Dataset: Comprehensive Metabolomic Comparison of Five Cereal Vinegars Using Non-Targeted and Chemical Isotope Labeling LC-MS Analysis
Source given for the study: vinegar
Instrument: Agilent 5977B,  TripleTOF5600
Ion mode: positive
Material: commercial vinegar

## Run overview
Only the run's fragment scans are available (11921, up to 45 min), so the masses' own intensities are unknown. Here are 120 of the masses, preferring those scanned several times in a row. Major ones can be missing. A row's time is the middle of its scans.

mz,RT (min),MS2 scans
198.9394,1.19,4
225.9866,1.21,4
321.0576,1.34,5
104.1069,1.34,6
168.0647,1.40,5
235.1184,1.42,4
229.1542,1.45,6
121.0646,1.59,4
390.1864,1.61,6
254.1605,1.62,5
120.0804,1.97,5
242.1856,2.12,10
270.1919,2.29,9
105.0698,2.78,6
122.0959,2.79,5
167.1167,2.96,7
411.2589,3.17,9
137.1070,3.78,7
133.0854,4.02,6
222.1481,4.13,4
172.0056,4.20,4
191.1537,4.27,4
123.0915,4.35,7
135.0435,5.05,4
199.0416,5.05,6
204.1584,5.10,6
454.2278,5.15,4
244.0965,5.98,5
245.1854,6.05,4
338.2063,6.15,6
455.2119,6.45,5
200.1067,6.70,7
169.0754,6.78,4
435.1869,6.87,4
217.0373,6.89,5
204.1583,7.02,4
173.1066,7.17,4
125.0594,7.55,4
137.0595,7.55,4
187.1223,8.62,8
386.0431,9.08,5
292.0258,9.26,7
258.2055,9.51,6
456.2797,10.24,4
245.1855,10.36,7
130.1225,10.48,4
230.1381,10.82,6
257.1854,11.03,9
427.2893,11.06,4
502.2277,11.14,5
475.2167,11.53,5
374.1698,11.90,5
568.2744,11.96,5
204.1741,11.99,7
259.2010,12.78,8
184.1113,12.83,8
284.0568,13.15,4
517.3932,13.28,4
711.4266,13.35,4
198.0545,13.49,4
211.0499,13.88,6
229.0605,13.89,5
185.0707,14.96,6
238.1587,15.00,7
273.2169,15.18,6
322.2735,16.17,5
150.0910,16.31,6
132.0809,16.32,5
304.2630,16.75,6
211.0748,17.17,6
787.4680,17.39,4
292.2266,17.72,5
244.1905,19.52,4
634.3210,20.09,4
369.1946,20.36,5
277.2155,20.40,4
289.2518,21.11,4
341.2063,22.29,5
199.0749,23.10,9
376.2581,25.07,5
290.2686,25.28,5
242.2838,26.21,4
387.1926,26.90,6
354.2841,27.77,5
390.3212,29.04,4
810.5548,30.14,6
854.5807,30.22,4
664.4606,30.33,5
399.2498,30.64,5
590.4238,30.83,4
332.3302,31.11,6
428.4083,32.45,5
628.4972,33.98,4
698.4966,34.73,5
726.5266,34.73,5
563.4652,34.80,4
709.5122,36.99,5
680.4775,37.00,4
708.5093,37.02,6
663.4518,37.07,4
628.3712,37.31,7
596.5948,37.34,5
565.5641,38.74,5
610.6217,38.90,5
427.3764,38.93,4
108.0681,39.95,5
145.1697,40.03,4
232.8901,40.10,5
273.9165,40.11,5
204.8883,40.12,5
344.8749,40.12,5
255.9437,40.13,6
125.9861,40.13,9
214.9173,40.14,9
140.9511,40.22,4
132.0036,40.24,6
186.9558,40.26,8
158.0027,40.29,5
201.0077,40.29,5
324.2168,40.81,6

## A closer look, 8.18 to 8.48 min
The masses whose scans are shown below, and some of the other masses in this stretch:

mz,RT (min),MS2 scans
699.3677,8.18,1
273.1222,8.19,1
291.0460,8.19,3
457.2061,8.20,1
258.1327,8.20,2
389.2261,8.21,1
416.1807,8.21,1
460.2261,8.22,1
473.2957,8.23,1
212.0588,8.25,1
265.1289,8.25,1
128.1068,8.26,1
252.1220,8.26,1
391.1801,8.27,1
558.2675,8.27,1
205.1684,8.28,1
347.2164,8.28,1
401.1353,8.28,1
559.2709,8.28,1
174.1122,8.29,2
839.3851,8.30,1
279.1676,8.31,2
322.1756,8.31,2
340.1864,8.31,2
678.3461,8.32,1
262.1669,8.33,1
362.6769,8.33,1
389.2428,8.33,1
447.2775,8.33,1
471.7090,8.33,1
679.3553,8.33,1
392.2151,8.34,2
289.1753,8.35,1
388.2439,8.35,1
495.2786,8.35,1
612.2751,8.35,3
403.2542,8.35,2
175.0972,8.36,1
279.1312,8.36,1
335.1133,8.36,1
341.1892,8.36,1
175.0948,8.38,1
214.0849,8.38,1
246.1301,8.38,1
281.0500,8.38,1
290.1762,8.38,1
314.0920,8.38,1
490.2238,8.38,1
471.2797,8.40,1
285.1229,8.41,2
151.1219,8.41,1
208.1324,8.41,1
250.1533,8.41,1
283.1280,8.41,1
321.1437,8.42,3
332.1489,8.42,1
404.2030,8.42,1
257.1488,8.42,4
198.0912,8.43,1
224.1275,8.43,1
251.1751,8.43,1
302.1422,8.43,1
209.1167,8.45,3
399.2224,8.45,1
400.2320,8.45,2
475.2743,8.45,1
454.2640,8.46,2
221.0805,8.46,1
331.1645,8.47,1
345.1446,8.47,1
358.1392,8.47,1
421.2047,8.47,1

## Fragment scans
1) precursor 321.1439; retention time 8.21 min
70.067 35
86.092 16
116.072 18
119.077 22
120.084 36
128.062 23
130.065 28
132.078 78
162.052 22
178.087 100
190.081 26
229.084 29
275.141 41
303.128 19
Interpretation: Precursor loses CH2O2 to 275.141. Low-mass fragments fit 130.065 C9H8N+, 116.072 C5H10NO2+. Commonly read as 130.065 (indole methylene), though other structures fit.

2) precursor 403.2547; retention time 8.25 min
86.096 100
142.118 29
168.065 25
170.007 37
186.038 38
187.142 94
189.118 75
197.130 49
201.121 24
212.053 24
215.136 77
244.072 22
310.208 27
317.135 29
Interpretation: Low-mass fragments fit 86.096 C5H12N+. Commonly read as 86.096 (leucine or isoleucine immonium), though other structures fit.

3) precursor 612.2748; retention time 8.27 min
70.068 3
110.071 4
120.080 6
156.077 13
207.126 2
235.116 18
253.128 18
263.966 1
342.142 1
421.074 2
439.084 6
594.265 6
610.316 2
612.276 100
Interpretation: C29H38N7O8+; most likely C29H37N7O8 as [M+H]+. No structure assigned. Estimated probability 0.98.
Peak formulas, by exact mass: 110.071 C5H8N3+; 120.080 C8H10N+; 156.077 C6H10N3O2+; 342.142 C13H20N5O6+; 439.084 C18H13N7O7+•; 594.265 C29H36N7O7+ loss of H2O; 612.276 C29H38N7O8+ precursor

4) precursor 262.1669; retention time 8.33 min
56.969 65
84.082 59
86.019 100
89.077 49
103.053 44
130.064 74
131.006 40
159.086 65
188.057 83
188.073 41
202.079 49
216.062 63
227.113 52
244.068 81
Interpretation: Unknown.

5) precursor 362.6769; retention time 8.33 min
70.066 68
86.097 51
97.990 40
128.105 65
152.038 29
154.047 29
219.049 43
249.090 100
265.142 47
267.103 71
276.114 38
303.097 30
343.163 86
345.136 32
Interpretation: Low-mass fragments fit 86.097 C5H12N+, 70.066 C4H8N+. Commonly read as 86.097 (leucine or isoleucine immonium), 70.066 (proline immonium), though other structures fit.

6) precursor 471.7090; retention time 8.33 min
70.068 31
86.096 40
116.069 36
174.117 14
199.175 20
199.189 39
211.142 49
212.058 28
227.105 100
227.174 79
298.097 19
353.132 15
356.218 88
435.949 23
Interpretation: Low-mass fragments fit 86.096 C5H12N+. Commonly read as 86.096 (leucine or isoleucine immonium), though other structures fit.

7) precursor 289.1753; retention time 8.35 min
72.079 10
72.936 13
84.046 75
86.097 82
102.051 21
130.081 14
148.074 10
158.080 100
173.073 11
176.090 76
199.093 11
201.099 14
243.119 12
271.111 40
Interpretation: Precursor loses C8H13NO5 to 86.097. Low-mass fragments fit 86.097 C5H12N+. Commonly read as 86.097 (leucine or isoleucine immonium), though other structures fit.

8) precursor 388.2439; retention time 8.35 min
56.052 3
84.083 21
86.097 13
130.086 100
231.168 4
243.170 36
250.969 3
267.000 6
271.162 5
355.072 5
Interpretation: The ion is C18H34N3O6+. This ion alone may not settle the call. Estimated probability 0.93.
Peak formulas, by exact mass: 86.097 C5H12N+; 130.086 C6H12NO2+; 243.170 C12H23N2O3+ loss of C6H11NO3

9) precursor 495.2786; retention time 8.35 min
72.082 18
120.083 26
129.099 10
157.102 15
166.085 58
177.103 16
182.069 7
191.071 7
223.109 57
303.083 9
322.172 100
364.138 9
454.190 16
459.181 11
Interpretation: Low-mass fragments fit 157.102 C12H13+, 72.082 C4H10N+.

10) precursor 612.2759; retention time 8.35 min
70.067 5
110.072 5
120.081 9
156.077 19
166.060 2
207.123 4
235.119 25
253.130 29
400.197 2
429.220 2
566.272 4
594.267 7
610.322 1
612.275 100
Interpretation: C29H38N7O8+; most likely C29H37N7O8 as [M+H]+. No structure assigned. Estimated probability 0.99.
Peak formulas, by exact mass: 110.072 C5H8N3+; 120.081 C8H10N+; 156.077 C6H10N3O2+; 566.272 C28H36N7O6+ loss of CH2O2; 594.267 C29H36N7O7+ loss of H2O; 612.275 C29H38N7O8+ precursor

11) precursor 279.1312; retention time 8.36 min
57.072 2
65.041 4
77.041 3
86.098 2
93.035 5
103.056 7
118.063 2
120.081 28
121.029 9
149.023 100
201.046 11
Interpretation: C12H20N2NaO4+; most likely C12H20N2O4 as [M+Na]+. No structure assigned. This ion alone may not settle the call. Estimated probability 0.77.
Peak formulas, by exact mass: 120.081 C8H10N+ loss of C4H10NNaO4; 121.029 C7H5O2+; 149.023 C8H5O3+

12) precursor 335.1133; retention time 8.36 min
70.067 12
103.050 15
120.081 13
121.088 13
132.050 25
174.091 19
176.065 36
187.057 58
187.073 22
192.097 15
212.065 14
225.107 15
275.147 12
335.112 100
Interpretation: Low-mass fragments fit 120.081 C8H10N+. Commonly read as 120.081 (phenylalanine immonium), though other structures fit.

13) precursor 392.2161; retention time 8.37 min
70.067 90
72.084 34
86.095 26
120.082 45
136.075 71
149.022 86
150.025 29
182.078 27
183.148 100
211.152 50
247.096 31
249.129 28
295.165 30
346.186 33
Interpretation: Low-mass fragments fit 120.082 C8H10N+. Commonly read as 120.082 (phenylalanine immonium), though other structures fit.

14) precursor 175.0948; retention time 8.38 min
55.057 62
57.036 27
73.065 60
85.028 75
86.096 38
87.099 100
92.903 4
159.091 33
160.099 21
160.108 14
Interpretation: Low-mass fragments fit 85.028 C4H5O2+.

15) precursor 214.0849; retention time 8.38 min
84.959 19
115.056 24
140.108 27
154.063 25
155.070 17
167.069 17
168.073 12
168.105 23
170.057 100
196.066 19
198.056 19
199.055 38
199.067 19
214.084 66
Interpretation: Not annotated.

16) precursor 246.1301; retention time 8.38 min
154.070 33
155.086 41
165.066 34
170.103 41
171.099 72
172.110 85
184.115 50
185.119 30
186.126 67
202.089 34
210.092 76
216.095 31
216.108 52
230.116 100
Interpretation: Precursor loses C2H5NO2 to 171.099. Low-mass fragments fit 170.103 C6H12N5O+, 155.086 C12H11+.

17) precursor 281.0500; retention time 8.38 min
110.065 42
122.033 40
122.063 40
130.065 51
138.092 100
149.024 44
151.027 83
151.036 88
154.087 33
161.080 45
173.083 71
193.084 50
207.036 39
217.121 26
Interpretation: No confident match or formula.

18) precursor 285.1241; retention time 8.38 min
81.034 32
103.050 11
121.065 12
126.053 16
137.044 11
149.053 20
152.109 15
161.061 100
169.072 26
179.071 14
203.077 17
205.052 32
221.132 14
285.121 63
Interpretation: Low-mass fragments fit 103.050 C3H7N2O2+, 81.034 C5H5O+.

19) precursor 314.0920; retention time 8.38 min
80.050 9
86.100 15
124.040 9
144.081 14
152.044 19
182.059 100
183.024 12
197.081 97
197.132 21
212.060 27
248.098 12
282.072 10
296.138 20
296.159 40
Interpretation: Tentative composition C16H13FN3O3+.

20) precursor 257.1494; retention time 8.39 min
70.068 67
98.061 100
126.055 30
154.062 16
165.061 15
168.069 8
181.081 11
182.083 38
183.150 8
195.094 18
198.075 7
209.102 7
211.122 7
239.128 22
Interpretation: C12H21N2O4+; most likely C12H20N2O4 as [M+H]+. No structure assigned.

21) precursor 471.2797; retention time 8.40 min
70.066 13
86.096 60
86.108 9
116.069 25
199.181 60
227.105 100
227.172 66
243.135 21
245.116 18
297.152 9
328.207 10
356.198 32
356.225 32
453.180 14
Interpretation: C22H39N4O7+; most likely C22H38N4O7 as [M+H]+. No structure assigned. Estimated probability 0.94.
Peak formulas, by exact mass: 70.066 C4H8N+; 86.096 C5H12N+; 199.181 C11H23N2O+; 227.105 C13H13N3O+•; 243.135 C11H19N2O4+; 328.207 C12H30N3O7+ loss of C10H9N; 356.198 C20H26N3O3+

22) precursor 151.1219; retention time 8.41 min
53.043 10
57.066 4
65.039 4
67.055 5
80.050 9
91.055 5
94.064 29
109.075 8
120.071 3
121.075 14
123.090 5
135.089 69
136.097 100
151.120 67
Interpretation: Low-mass fragments fit 136.097 C5H14NO3+, 91.055 C7H7+, 80.050 C5H6N+.

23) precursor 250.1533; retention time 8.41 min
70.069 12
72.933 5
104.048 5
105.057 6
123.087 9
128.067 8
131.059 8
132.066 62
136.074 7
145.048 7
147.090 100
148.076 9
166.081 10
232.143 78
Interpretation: Precursor loses H2O to 232.143.

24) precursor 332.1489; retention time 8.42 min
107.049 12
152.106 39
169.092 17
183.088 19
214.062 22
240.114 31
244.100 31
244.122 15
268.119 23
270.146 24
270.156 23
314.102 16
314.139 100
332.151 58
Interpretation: Tentative composition C18H22NO5+. Estimated probability 0.57.
Peak formulas, by exact mass: 107.049 C7H7O+; 152.106 C9H14NO+ loss of C9H8O4; 183.088 C9H13NO3+•; 214.062 C13H10O3+•; 240.114 C16H16O2+•; 268.119 C13H18NO5+ loss of C5H4; 314.139 C18H20NO4+ loss of H2O; 332.151 C18H22NO5+ precursor

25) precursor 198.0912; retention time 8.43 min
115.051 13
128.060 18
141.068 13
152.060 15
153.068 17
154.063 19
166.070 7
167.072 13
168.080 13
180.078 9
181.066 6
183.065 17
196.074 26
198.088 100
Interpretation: Precursor loses NH3 to 181.066.

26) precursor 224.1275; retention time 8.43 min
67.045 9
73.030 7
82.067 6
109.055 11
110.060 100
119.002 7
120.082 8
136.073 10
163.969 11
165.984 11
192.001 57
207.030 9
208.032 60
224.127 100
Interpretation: Tentative composition C12H18NO3+.

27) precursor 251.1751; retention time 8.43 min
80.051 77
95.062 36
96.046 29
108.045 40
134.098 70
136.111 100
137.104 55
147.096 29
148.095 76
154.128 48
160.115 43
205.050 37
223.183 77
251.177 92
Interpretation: Low-mass fragments fit 108.045 C6H6NO+.

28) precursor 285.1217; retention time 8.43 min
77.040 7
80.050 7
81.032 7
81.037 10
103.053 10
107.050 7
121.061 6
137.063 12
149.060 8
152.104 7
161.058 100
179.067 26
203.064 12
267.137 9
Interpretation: C16H17N2O3+; most likely C16H16N2O3 as [M+H]+. No structure assigned.

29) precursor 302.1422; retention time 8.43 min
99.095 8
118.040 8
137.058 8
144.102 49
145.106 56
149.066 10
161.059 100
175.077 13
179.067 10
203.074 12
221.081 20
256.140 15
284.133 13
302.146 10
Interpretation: C13H21N2O6+; most likely C13H20N2O6 as [M+H]+. No structure assigned. What was isolated is the M+1 isotope of that ion. Estimated probability 0.79.

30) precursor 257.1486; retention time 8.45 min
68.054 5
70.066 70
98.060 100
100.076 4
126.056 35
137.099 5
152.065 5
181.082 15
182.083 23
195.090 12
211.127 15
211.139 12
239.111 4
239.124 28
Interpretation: C12H21N2O4+; most likely C12H20N2O4 as [M+H]+. No structure assigned. Estimated probability 0.90. Likely class: Carboxylic acids and derivatives.
Peak formulas, by exact mass: 70.066 C4H8N+ loss of C8H13NO4; 98.060 C5H8NO+ loss of C7H13NO3; 100.076 C5H10NO+ loss of C7H11NO3; 126.056 C6H8NO2+ loss of C6H13NO2; 195.090 C10H13NO3+•

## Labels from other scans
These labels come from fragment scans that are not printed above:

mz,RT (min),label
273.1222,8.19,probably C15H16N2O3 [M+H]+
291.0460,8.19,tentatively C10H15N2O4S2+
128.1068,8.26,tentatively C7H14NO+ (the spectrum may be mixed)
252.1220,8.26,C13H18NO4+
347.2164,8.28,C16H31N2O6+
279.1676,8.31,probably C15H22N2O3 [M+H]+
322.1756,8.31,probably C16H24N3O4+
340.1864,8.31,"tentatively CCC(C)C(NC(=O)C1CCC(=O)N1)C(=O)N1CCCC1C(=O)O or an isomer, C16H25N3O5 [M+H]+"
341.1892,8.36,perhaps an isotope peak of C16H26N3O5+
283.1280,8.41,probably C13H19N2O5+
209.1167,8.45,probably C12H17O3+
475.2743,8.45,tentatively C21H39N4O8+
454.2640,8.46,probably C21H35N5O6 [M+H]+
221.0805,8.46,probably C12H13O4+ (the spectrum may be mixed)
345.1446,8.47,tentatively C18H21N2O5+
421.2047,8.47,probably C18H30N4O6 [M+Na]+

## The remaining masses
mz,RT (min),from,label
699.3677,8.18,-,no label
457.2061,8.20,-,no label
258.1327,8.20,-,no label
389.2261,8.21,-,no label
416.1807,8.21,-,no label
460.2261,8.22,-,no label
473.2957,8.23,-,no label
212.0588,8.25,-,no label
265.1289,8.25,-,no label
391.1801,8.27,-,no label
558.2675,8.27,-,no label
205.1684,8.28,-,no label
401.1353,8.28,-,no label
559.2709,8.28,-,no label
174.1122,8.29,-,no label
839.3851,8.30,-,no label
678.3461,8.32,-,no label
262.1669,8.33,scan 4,no label
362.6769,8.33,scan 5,no label
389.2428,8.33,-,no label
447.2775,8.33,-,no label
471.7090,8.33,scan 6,no label
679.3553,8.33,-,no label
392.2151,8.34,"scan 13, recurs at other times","no label (perhaps background, or a peak's tail)"
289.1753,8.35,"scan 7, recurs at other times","no label (perhaps background, or a peak's tail)"
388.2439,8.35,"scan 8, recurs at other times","probably C18H34N3O6+ (perhaps background, or a peak's tail)"
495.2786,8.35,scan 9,no label
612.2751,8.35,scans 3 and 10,probably C29H37N7O8 [M+H]+
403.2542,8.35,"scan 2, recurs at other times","no label (perhaps background, or a peak's tail)"
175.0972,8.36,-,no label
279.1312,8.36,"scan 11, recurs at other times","probably C12H20N2O4 [M+Na]+ (perhaps background, or a peak's tail)"
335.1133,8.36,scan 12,no label
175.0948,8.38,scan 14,no label
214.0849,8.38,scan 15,no label
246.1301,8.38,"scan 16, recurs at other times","no label (perhaps background, or a peak's tail)"
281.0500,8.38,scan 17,no label
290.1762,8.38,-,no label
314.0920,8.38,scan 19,tentatively C16H13FN3O3+
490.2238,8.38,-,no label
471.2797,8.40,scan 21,probably C22H38N4O7 [M+H]+
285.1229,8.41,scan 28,probably C16H16N2O3 [M+H]+
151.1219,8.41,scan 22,no label
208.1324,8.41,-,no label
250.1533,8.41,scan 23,no label
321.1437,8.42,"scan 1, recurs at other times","no label (perhaps background, or a peak's tail)"
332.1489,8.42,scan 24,tentatively C18H22NO5+
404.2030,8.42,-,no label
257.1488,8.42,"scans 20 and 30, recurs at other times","probably C12H20N2O4 [M+H]+ (perhaps background, or a peak's tail)"
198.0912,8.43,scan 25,no label
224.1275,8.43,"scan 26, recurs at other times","tentatively C12H18NO3+ (perhaps background, or a peak's tail)"
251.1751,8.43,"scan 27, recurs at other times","no label (perhaps background, or a peak's tail)"
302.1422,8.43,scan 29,perhaps an isotope peak of C13H21N2O6+
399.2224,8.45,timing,probably [M+H]+ of the molecule that gives 421.2047 (C18H30N4O6)
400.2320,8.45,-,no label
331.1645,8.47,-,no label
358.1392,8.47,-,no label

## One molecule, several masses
- At 8.47 min, 2 masses probably come from one molecule, C18H30N4O6: 421.2047 [M+Na]+ and 399.2224 [M+H]+.